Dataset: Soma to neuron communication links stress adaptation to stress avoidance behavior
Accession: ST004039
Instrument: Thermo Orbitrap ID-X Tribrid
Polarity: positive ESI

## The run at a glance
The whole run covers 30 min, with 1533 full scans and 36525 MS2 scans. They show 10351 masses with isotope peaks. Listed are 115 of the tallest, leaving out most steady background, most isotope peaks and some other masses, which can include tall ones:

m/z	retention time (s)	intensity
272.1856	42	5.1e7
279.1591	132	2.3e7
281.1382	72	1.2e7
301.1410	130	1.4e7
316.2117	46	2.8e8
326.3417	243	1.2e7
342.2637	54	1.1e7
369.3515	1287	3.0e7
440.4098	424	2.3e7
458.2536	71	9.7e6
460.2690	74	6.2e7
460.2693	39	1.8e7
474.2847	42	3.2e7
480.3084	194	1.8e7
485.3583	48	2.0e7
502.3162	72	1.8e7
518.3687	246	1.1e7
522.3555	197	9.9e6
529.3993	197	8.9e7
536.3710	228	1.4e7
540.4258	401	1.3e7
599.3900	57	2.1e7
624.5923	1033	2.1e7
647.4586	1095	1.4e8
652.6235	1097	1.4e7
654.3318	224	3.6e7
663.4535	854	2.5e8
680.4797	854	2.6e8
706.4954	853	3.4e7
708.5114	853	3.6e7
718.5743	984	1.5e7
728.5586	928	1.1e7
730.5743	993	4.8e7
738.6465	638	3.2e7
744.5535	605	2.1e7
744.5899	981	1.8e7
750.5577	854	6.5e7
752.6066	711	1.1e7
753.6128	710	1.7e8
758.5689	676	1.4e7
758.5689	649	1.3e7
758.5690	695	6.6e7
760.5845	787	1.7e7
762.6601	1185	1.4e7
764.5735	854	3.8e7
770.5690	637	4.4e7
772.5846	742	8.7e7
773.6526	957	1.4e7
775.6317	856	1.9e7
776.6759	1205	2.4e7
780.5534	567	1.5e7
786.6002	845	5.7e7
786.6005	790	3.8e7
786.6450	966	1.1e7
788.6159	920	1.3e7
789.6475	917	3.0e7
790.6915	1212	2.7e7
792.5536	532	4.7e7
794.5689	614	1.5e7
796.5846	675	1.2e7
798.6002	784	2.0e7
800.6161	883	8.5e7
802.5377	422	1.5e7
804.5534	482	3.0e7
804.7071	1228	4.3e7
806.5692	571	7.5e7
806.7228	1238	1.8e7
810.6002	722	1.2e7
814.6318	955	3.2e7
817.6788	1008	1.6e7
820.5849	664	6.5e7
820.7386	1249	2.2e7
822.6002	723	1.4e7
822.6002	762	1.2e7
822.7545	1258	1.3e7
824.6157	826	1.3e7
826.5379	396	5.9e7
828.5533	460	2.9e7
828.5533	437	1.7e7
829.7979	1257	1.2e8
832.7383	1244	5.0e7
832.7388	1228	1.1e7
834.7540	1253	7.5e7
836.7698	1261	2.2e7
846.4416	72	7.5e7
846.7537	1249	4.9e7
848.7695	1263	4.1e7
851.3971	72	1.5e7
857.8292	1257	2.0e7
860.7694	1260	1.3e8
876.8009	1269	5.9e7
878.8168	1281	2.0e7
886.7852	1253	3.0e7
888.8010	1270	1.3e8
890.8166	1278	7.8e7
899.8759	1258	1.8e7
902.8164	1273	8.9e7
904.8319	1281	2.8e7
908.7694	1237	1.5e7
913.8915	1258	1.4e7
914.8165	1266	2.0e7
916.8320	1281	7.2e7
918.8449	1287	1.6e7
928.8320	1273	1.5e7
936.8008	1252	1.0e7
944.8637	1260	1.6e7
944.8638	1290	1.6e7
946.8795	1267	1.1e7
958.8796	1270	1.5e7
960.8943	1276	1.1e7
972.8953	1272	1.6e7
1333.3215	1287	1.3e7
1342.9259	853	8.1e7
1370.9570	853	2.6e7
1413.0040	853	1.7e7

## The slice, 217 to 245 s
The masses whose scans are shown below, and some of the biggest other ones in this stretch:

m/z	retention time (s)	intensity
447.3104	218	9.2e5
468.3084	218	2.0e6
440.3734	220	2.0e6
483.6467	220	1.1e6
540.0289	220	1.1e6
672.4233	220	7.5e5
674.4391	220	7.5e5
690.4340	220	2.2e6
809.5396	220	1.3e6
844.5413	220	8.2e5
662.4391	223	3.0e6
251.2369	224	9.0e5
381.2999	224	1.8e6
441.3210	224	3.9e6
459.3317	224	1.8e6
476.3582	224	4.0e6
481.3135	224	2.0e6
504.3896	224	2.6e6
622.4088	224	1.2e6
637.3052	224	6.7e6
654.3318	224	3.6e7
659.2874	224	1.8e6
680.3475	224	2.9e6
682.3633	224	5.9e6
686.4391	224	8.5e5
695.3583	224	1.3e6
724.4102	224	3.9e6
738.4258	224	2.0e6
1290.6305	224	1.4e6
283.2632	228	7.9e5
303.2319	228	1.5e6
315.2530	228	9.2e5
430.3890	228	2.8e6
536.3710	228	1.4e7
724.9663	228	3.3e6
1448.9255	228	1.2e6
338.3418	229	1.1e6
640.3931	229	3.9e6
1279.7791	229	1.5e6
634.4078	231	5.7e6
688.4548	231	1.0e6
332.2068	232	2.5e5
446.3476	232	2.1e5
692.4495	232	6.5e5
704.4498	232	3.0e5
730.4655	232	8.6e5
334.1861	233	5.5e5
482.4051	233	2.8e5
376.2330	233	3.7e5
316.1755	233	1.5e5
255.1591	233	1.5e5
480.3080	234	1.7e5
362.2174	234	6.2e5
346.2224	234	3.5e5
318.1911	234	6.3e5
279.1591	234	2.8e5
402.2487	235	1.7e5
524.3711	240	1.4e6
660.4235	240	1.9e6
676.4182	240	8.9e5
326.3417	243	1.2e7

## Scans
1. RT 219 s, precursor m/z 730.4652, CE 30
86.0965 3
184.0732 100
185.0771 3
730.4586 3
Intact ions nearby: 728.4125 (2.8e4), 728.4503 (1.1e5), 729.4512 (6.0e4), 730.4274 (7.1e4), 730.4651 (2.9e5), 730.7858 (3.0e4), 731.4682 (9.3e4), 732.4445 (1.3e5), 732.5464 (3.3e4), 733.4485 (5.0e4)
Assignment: Likely formula C38H68NO10P ([M+H]+, ion C38H69NO10P+). Likely class: Glycerophospholipids.
Assigned peaks: 184.0732 C5H15NO4P+; 730.4586 C38H69NO10P+ (precursor)

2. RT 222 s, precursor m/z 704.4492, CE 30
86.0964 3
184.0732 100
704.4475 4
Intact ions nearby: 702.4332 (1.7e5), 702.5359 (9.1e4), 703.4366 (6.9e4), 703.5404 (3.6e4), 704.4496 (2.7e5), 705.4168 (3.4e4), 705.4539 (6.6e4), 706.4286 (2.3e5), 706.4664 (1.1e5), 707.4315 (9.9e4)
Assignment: Likely formula C36H66NO10P ([M+H]+, ion C36H67NO10P+). Likely class: Glycerophospholipids.
Assigned peaks: 184.0732 C5H15NO4P+; 704.4475 C36H67NO10P+ (precursor)

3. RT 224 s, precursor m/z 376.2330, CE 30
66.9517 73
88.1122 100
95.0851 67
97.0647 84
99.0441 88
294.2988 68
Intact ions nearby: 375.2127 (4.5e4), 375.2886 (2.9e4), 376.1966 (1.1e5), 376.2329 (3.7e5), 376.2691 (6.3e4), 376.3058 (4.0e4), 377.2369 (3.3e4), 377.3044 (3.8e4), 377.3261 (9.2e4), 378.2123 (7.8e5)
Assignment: Ion formula probably C18H34NO7+. This scan alone may not settle the call.
Assigned peaks: 88.1122 C5H14N+; 95.0851 C7H11+; 97.0647 C6H9O+; 99.0441 C5H7O2+

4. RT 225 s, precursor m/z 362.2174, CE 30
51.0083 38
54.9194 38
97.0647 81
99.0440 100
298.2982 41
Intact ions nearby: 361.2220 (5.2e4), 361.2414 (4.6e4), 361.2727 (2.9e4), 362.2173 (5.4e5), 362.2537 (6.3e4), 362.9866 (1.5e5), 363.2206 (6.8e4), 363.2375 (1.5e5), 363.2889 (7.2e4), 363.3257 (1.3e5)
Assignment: Ion formula probably C17H32NO7+. This scan alone may not settle the call.
Ranked candidates for C17H28O7 [M+NH4]+: 28% [6-oxo-6-(2-prop-2-enoyloxyethoxy)hexyl] 6-hydroxyhexanoate, C=CC(=O)OCCOC(=O)CCCCCOC(=O)CCCCCO; 72% other
Assigned peaks: 97.0647 C6H9O+; 99.0440 C5H7O2+

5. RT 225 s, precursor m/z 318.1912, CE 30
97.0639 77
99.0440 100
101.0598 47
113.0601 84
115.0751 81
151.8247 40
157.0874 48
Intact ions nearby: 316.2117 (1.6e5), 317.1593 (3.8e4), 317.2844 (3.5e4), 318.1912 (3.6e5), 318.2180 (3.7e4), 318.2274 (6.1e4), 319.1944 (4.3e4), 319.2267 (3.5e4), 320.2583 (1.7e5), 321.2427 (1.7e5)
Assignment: Composition C15H28NO6+; not identified further.
Assigned peaks: 97.0639 C6H9O+; 99.0440 C5H7O2+; 101.0598 C5H9O2+; 113.0601 C6H9O2+; 115.0751 C6H11O2+; 157.0874 C11H11N+•

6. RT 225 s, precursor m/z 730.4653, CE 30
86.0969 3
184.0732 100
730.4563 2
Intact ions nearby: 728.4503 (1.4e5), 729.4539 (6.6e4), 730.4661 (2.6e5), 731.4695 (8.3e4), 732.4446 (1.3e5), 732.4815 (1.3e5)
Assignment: Likely formula C38H68NO10P ([M+H]+, ion C38H69NO10P+). Likely class: Glycerophospholipids.
Assigned peaks: 184.0732 C5H15NO4P+; 730.4563 C38H69NO10P+ (precursor)

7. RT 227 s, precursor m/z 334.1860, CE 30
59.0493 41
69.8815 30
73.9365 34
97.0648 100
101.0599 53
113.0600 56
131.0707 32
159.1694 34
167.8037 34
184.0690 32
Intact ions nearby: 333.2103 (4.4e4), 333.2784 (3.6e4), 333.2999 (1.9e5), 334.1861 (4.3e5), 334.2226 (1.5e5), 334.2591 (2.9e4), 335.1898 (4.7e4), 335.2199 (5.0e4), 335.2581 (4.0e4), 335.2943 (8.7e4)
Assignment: Likely formula C15H24O7 ([M+NH4]+, ion C15H28NO7+). This scan alone may not settle the call.
Assigned peaks: 59.0493 C3H7O+; 97.0648 C6H9O+; 101.0599 C5H9O2+; 113.0600 C6H9O2+; 131.0707 C6H11O3+

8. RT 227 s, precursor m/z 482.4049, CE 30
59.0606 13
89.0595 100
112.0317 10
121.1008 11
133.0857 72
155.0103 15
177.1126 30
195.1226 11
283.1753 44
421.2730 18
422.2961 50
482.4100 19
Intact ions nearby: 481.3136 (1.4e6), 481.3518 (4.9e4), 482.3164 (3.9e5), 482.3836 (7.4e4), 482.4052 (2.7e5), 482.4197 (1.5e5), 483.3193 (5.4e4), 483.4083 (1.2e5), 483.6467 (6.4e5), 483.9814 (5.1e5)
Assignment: Tentatively CCCCCCCCCCCCCOCCOCCOCCOCCOCCOCCO or a related isomer (C25H52O7, [M+NH4]+). Likely class: Organooxygen compounds. The spectrum may be mixed.
Ranked candidates for C25H52O7 [M+NH4]+: 30% CCCCCCCCCCCCCOCCOCCOCCOCCOCCOCCO; 70% other
Assigned peaks: 121.1008 C9H13+; 195.1226 C8H19O5+; 283.1753 C12H27O7+ (loss of C13H29N); 482.4100 C25H56NO7+ (precursor)

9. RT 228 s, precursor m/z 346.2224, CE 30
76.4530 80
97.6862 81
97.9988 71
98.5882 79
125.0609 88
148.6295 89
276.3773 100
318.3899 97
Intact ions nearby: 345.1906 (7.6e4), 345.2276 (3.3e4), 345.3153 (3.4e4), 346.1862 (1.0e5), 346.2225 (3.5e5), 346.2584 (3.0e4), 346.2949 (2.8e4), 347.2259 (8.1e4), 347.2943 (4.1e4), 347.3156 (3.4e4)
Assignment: Ion formula probably C17H32NO6+. This scan alone may not settle the call. Some main peaks are unassigned, so the spectrum may be mixed.

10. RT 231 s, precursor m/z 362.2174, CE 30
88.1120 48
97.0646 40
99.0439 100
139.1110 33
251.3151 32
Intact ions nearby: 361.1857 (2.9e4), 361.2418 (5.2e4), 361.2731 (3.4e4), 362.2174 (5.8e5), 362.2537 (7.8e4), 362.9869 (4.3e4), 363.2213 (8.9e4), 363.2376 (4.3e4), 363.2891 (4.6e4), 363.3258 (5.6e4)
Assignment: Ion formula probably C17H32NO7+.
Assigned peaks: 97.0646 C6H9O+; 99.0439 C5H7O2+; 139.1110 C9H15O+

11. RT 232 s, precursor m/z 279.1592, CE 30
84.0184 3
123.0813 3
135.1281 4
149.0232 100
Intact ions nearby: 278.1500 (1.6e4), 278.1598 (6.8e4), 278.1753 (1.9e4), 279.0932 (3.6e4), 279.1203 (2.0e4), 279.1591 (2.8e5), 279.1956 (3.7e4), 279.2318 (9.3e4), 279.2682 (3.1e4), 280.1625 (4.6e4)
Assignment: Likely formula C16H22O4 ([M+H]+, ion C16H23O4+). Likely class: Benzene and substituted derivatives.
Ranked candidates for C16H22O4 [M+H]+: 26% Dibutyl phthalate, CCCCOC(=O)c1ccccc1C(=O)OCCCC; 7% Diisobutyl phthalate, CC(C)COC(=O)c1ccccc1C(=O)OCC(C)C; 5% Octyl hydrogen phthalate, CCCCCCCCOC(=O)c1ccccc1C(=O)O; 62% other
Assigned peaks: 149.0232 C8H5O3+ (loss of C8H18O)

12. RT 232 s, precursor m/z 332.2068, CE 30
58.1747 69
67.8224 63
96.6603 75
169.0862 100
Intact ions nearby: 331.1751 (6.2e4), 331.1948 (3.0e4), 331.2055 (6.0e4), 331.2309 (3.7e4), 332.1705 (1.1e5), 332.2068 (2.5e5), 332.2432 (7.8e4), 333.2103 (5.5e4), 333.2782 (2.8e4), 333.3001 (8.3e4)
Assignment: Ion formula probably C16H30NO6+. This scan alone may not settle the call. Some main peaks are unassigned, so the spectrum may be mixed.

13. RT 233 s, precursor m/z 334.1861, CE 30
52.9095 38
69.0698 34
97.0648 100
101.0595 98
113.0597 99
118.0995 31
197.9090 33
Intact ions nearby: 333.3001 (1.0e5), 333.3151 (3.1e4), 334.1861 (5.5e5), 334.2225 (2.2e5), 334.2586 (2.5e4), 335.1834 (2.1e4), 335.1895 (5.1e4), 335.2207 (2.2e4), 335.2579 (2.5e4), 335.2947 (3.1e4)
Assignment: Composition C15H28NO7+; not identified further. This scan alone may not settle the call.
Assigned peaks: 69.0698 C5H9+; 97.0648 C6H9O+; 101.0595 C5H9O2+; 113.0597 C6H9O2+

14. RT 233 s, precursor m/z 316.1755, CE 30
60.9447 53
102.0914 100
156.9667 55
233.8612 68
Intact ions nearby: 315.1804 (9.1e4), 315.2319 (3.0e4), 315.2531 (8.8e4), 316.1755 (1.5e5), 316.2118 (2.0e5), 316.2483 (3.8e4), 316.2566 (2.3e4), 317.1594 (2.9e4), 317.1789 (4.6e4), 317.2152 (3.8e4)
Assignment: Ion formula probably C15H26NO6+. This scan alone may not settle the call. The spectrum may be mixed.

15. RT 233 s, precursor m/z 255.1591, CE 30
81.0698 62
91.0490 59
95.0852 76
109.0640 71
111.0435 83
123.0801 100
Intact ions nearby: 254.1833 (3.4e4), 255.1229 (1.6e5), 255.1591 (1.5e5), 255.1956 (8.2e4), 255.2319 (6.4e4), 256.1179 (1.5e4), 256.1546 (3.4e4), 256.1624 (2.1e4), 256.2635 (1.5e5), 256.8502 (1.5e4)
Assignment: Ion formula probably C14H23O4+. The spectrum may be mixed.
Assigned peaks: 81.0698 C6H9+ (loss of C8H14O4); 95.0852 C7H11+ (loss of C7H12O4); 109.0640 C7H9O+ (loss of C7H14O3); 111.0435 C6H7O2+ (loss of C8H16O2); 123.0801 C8H11O+ (loss of C6H12O3)

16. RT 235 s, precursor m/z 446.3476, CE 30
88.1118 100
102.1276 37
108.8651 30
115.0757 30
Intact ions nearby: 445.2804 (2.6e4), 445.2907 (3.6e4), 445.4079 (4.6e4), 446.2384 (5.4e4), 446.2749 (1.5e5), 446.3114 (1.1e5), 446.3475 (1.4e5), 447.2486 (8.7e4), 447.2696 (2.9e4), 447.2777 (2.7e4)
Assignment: Ion formula probably C24H48NO6+. Another ion of the same compound would help confirm this. The spectrum may be mixed.
Assigned peaks: 88.1118 C5H14N+; 102.1276 C6H16N+; 115.0757 C6H11O2+

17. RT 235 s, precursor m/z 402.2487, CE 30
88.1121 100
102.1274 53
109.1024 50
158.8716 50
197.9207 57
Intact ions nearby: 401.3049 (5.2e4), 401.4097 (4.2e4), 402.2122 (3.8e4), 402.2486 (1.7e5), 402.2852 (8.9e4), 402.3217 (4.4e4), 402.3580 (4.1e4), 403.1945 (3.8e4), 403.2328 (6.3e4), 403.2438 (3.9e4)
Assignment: Ion formula probably C20H36NO7+. Another ion of the same compound would help confirm this. The spectrum may be mixed.

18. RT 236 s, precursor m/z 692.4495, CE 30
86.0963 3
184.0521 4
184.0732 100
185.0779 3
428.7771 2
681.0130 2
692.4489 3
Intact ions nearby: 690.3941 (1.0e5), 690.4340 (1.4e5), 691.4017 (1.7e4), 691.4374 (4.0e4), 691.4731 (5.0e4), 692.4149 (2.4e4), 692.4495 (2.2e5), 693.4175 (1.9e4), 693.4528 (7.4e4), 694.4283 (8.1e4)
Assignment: Ion formula probably C35H67NO10P+.
Assigned peaks: 184.0732 C5H15NO4P+; 692.4489 C35H67NO10P+ (precursor)

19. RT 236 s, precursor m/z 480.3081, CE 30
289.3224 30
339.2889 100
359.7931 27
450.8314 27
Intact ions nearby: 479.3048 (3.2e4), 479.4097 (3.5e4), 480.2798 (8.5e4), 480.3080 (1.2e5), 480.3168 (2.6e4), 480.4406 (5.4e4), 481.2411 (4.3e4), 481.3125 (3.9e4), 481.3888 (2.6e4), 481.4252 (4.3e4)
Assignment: Composition C23H47NO7P+; not identified further. Likely class: Glycerophospholipids.
Assigned peaks: 339.2889 C21H39O3+ (loss of C2H8NO4P)

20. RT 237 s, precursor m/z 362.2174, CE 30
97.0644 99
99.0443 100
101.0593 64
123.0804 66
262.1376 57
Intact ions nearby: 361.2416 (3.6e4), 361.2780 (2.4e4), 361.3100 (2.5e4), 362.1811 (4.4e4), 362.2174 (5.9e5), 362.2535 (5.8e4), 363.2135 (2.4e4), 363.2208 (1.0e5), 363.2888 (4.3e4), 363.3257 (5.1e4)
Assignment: Ion formula probably C17H32NO7+. This scan alone may not settle the call.
Ranked candidates for C17H28O7 [M+NH4]+: 21% [6-oxo-6-(2-prop-2-enoyloxyethoxy)hexyl] 6-hydroxyhexanoate, C=CC(=O)OCCOC(=O)CCCCCOC(=O)CCCCCO; 79% other
Assigned peaks: 97.0644 C6H9O+; 99.0443 C5H7O2+; 101.0593 C5H9O2+; 123.0804 C8H11O+

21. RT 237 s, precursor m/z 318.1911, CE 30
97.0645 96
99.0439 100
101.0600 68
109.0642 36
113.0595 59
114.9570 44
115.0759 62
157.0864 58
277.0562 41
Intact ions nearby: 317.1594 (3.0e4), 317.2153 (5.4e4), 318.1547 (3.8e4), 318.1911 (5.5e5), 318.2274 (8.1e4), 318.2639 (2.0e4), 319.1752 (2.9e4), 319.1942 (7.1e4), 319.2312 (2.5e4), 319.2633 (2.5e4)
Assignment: Likely formula C15H24O6 ([M+NH4]+, ion C15H28NO6+).
Assigned peaks: 97.0645 C6H9O+; 99.0439 C5H7O2+; 101.0600 C5H9O2+; 109.0642 C7H9O+; 113.0595 C6H9O2+; 115.0759 C6H11O2+; 157.0864 C8H13O3+ (loss of C7H15NO3)

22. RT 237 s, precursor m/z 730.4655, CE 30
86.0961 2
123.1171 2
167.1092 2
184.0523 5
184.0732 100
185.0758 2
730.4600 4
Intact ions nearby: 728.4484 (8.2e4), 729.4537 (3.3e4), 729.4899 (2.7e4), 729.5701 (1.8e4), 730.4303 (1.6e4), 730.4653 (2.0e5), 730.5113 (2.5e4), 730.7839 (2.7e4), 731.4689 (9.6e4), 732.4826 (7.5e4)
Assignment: Likely formula C38H68NO10P ([M+H]+, ion C38H69NO10P+). Likely class: Glycerophospholipids.
Assigned peaks: 184.0732 C5H15NO4P+; 730.4600 C38H69NO10P+ (precursor)

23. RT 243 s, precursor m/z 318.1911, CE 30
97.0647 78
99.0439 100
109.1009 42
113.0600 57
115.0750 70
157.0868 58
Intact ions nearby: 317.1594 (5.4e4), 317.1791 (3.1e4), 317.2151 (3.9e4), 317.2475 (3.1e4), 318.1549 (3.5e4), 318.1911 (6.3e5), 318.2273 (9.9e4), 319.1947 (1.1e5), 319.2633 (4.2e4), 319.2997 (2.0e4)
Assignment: Composition C15H28NO6+; not identified further.
Assigned peaks: 97.0647 C6H9O+; 99.0439 C5H7O2+; 109.1009 C8H13+; 113.0600 C6H9O2+; 115.0750 C6H11O2+

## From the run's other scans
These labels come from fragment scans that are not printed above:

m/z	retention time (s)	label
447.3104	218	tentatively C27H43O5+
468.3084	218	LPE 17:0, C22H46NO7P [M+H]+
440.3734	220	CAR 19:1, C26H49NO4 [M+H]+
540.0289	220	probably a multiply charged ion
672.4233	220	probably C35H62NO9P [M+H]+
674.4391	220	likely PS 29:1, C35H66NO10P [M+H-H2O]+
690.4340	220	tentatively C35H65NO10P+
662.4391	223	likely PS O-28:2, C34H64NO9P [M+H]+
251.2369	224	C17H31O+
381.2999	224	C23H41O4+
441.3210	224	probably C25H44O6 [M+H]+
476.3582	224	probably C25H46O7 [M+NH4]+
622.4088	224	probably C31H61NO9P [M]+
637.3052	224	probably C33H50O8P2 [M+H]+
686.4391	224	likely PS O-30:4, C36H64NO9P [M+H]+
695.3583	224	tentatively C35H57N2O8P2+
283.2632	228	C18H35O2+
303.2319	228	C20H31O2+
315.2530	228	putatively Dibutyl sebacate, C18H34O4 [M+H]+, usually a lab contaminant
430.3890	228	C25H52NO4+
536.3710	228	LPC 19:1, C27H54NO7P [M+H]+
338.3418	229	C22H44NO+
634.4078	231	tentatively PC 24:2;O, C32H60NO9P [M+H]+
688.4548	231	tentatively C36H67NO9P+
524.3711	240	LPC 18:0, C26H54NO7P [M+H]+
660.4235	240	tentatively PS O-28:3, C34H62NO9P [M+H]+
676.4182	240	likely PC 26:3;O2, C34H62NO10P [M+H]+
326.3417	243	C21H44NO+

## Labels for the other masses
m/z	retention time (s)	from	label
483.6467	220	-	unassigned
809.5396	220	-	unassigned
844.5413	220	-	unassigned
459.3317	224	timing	probably [M+H]+ of the molecule that gives 476.3582 (C25H46O7)
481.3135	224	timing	probably [M+Na]+ of the molecule that gives 476.3582 (C25H46O7)
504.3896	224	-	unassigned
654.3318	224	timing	probably [M+NH4]+ of the molecule that gives 637.3052 (C33H50O8P2)
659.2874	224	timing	probably [M+Na]+ of the molecule that gives 637.3052 (C33H50O8P2)
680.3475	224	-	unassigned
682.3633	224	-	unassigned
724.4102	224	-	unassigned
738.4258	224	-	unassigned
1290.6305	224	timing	probably [2M+NH4]+ of the molecule that gives 637.3052 (C33H50O8P2)
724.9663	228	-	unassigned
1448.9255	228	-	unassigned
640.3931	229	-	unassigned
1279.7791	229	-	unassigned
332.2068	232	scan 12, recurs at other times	tentatively C16H30NO6+ (the spectrum may be mixed) (perhaps background, or a peak's tail)
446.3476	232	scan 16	tentatively C24H48NO6+ (the spectrum may be mixed)
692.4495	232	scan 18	tentatively C35H67NO10P+
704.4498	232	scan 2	probably C36H66NO10P [M+H]+
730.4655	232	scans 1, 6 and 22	probably C38H68NO10P [M+H]+
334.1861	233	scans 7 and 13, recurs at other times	probably C15H24O7 [M+NH4]+ (perhaps background, or a peak's tail)
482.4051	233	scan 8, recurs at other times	tentatively CCCCCCCCCCCCCOCCOCCOCCOCCOCCOCCO or an isomer, C25H52O7 [M+NH4]+ (the spectrum may be mixed), usually a lab contaminant (perhaps background, or a peak's tail)
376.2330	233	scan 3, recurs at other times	tentatively C18H34NO7+ (perhaps background, or a peak's tail)
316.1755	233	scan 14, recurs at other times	tentatively C15H26NO6+ (the spectrum may be mixed) (perhaps background, or a peak's tail)
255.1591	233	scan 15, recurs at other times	tentatively C14H23O4+ (the spectrum may be mixed) (perhaps background, or a peak's tail)
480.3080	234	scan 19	C23H47NO7P+
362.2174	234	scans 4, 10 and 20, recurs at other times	tentatively C17H32NO7+ (perhaps background, or a peak's tail)
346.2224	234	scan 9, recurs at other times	tentatively C17H32NO6+ (the spectrum may be mixed) (perhaps background, or a peak's tail)
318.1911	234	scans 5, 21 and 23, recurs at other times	probably C15H24O6 [M+NH4]+ (perhaps background, or a peak's tail)
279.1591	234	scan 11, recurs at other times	probably C16H22O4 [M+H]+ (perhaps background, or a peak's tail)
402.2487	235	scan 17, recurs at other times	tentatively C20H36NO7+ (the spectrum may be mixed) (perhaps background, or a peak's tail)

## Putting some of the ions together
- At 224 s, 4 masses probably come from one molecule, C33H50O8P2: 637.3052 [M+H]+, 659.2874 [M+Na]+, 654.3318 [M+NH4]+ and 1290.6305 [2M+NH4]+.
- At 224 s, 3 masses probably come from one molecule, C25H46O7: 476.3582 [M+NH4]+, 459.3317 [M+H]+ and 481.3135 [M+Na]+.